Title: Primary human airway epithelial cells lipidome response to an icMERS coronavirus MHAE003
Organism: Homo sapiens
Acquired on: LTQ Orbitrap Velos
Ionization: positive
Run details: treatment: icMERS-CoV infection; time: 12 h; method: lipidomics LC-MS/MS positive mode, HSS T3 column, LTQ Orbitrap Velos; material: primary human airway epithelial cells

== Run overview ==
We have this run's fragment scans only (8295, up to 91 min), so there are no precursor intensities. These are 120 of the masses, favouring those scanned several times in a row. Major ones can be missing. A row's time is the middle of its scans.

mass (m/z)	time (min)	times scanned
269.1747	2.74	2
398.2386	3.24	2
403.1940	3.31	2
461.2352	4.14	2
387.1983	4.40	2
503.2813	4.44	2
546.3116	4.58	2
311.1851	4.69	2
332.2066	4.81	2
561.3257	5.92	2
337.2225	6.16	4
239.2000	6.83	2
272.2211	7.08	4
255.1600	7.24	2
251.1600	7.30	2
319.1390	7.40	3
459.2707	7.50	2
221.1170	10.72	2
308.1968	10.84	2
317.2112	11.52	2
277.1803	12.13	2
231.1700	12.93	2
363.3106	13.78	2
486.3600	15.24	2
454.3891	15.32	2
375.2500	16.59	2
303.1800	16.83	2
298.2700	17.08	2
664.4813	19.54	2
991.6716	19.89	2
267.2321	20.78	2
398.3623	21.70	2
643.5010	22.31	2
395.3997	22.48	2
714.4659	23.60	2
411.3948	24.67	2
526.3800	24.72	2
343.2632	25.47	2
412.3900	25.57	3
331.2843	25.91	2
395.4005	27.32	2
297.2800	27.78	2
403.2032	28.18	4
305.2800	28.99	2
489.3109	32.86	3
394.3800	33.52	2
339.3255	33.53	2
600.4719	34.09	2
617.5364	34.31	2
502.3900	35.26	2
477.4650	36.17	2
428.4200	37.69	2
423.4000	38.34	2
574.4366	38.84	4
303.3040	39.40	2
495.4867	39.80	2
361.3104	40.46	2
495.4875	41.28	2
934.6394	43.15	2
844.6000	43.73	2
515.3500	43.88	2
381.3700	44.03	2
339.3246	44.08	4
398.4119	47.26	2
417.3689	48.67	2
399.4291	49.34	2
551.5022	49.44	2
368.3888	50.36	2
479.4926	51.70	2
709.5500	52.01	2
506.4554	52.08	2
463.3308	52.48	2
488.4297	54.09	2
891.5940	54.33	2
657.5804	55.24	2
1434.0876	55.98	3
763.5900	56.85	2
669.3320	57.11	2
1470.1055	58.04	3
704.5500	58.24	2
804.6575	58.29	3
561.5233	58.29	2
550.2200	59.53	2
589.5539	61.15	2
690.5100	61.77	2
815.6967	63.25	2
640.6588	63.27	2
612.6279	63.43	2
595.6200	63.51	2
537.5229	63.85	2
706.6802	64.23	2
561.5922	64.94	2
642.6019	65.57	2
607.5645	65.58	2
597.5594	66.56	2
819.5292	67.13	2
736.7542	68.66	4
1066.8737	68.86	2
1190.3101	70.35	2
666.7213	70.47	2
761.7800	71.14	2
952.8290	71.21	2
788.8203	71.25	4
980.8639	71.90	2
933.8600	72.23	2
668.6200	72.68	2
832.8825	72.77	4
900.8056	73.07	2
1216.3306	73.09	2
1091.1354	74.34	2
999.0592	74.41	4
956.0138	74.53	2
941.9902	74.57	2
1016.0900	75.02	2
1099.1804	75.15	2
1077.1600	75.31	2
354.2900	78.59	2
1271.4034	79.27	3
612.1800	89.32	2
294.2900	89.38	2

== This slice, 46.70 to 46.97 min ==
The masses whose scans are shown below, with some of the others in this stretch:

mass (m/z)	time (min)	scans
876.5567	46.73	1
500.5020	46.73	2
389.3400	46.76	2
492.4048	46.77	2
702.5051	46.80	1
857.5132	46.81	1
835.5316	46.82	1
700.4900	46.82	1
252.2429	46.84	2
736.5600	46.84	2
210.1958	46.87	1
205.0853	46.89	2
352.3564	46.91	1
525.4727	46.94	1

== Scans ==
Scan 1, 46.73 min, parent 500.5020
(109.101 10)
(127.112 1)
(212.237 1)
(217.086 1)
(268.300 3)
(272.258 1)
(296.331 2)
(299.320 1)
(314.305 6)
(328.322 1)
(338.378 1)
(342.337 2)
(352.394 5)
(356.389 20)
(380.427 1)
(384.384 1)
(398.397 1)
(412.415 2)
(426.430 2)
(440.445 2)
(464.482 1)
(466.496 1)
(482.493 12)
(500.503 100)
The ion is C31H66NO3+.
Peaks:
500.503: precursor
482.493: C31H64NO2+ loss of H2O
464.482: C31H62NO+ loss of 2 H2O
440.445: C28H58NO2+ loss of C3H8O
426.430: C27H56NO2+ loss of C4H10O
412.415: C26H54NO2+ loss of C5H12O
384.384: C24H50NO2+
380.427: C26H54N+
356.389: C23H50NO+
352.394: C24H50N+
342.337: C21H44NO2+
328.322: C20H42NO2+
314.305: C19H40NO2+
296.331: C20H42N+
272.258: C16H34NO2+
268.300: C18H38N+
109.101: C8H13+

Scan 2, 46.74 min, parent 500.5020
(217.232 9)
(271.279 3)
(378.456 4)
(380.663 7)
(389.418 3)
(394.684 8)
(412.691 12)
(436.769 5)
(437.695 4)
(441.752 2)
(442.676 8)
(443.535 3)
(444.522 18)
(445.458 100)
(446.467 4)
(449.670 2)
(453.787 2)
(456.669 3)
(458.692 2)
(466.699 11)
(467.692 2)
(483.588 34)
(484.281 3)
Reads as inorganic or metal-containing ion.

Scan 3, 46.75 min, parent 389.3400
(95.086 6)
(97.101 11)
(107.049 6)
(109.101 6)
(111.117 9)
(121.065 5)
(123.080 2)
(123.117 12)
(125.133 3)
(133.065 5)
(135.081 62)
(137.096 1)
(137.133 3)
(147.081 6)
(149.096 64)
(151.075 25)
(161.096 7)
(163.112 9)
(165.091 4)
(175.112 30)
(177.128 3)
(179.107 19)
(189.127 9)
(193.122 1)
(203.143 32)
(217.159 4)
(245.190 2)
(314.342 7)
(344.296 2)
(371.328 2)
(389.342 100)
Best ion formula, uncertain: C26H45O2+.
Peaks:
389.342: precursor
217.159: C15H21O+
203.143: C14H19O+
189.127: C13H17O+
179.107: C11H15O2+
177.128: C12H17O+
175.112: C12H15O+
165.091: C10H13O2+
163.112: C11H15O+
161.096: C11H13O+
151.075: C9H11O2+
149.096: C10H13O+
147.081: C10H11O+
137.133: C10H17+
135.081: C9H11O+
133.065: C9H9O+
125.133: C9H17+
123.117: C9H15+
121.065: C8H9O+
111.117: C8H15+
109.101: C8H13+
107.049: C7H7O+
97.101: C7H13+
95.086: C7H11+

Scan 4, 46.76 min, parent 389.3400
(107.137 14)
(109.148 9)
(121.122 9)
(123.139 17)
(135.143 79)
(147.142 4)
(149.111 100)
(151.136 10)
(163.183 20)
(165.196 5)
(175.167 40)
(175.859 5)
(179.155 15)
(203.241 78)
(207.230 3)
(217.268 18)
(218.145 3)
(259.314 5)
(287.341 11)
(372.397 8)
Best ion formula, uncertain: C26H45O2+. A better scan would help confirm this. Much of the strong signal is not assigned to this ion.

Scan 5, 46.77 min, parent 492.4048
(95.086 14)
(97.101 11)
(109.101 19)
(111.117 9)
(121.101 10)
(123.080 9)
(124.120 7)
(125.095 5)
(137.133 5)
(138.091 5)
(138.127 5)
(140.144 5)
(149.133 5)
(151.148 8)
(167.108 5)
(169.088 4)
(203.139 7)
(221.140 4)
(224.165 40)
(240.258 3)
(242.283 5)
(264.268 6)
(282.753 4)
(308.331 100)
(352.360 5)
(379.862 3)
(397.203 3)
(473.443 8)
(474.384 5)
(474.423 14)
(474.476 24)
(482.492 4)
Best ion formula, uncertain: C30H54NO4+. A better scan would help confirm this.
Peaks:
308.331: C21H42N+
264.268: C18H34N+
224.165: C13H22NO2+
151.148: C11H19+
149.133: C11H17+
140.144: C9H18N+
138.127: C9H16N+
138.091: C8H12NO+
137.133: C10H17+
123.080: C8H11O+
121.101: C9H13+
111.117: C8H15+
109.101: C8H13+
97.101: C7H13+
95.086: C7H11+

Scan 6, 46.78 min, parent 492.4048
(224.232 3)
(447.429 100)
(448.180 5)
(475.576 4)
Best ion formula, uncertain: C30H54NO4+. A better scan would help confirm this. Much of the strong signal is not assigned to this ion.

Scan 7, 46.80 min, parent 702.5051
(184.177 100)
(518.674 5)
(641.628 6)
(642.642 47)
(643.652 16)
Best ion formula, uncertain: C38H73NO8P+. A better scan would help confirm this. Much of the strong signal is not assigned to this ion.

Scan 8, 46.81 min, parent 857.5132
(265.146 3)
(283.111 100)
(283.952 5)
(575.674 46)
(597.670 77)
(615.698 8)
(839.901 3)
Best ion formula, uncertain: C43H79NaO13P+. A better scan would help confirm this. Much of the strong signal is not assigned to this ion.

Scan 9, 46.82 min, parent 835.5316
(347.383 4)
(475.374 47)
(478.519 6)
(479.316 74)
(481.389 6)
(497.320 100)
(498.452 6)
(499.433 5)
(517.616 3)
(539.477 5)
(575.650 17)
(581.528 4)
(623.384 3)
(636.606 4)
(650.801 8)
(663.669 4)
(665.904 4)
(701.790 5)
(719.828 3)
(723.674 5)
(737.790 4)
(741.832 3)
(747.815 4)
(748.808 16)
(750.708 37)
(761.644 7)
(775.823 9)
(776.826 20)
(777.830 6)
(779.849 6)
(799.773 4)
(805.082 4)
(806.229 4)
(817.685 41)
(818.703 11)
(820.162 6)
Best ion formula, uncertain: C48H76NaO10+. A better scan would help confirm this.

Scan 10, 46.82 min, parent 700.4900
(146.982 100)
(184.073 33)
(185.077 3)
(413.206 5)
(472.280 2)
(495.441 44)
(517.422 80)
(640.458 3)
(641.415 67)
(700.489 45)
Level 3: C36H72NO8P | [M+Na]+ | PC 14:0_14:0 or isomer. Branching and the place of the chain on the backbone are not determined.
Peaks:
700.489: precursor
641.415: C33H63NaO8P+ loss of C3H9N
472.280: C22H44NNaO6P+
413.206: C19H35NaO6P+
146.982: C2H5NaO4P+

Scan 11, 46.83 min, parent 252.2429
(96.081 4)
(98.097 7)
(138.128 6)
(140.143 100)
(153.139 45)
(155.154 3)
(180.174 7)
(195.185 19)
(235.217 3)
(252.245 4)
Likely formula C15H29N3 ([M+H]+, ion C15H30N3+).
Peaks:
252.245: precursor
195.185: C12H23N2+ loss of C3H7N
180.174: C12H22N+ loss of C3H8N2
153.139: C9H17N2+ loss of C6H13N
140.143: C9H18N+
138.128: C9H16N+
98.097: C6H12N+
96.081: C6H10N+

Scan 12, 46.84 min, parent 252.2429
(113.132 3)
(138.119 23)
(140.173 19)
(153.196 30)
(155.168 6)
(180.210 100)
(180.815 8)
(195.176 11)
The ion is C15H30N3+. A better scan would help confirm this. Much of the strong signal is not assigned to this ion.

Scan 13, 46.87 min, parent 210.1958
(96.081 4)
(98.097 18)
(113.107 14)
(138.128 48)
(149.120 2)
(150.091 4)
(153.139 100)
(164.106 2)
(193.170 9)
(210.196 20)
Likely formula C12H23N3 ([M+H]+, ion C12H24N3+).
Peaks:
210.196: precursor
193.170: C12H21N2+ loss of NH3
153.139: C9H17N2+ loss of C3H7N
138.128: C9H16N+ loss of C3H8N2
113.107: C6H13N2+ loss of C6H11N
98.097: C6H12N+
96.081: C6H10N+

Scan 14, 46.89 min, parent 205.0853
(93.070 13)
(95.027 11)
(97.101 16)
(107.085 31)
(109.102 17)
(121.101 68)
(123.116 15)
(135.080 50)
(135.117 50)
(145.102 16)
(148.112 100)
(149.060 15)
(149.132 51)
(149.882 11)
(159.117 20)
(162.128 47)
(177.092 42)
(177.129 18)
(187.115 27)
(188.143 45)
Best ion formula, uncertain: C12H13O3+. The call may need more than this one scan.

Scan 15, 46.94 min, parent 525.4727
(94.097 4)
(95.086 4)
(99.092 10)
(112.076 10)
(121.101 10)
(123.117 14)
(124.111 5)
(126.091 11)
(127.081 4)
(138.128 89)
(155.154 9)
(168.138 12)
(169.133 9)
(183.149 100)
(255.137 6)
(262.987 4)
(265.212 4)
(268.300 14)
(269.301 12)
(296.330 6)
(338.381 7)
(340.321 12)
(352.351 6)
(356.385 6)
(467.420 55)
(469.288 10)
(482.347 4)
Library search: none. Tentative formulas, best first: C30H61N4O3+ 0.22. Small ions: 155.154 C9H19N2+, 138.128 C9H16N+, 123.117 C9H15+, 121.101 C9H13+, 112.076 C6H10NO+, 99.092 C5H11N2+.

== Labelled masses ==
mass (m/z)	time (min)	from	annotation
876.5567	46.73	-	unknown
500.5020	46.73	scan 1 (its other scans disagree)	C31H66NO3+
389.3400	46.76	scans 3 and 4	tentatively C26H45O2+
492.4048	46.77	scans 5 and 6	tentatively C30H54NO4+
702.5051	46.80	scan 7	tentatively C38H73NO8P+ (the spectrum may be mixed)
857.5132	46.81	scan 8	tentatively C43H79NaO13P+ (the spectrum may be mixed)
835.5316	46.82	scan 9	tentatively C48H76NaO10+
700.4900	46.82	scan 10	tentatively PC 14:0_14:0 or an isomer, C36H72NO8P [M+Na]+
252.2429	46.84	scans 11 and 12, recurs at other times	probably C15H29N3 [M+H]+ (perhaps background, or a peak's tail)
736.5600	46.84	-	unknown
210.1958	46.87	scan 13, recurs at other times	probably C12H23N3 [M+H]+ (perhaps background, or a peak's tail)
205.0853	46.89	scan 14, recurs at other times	tentatively C12H13O3+ (perhaps background, or a peak's tail)
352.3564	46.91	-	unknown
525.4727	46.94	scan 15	unknown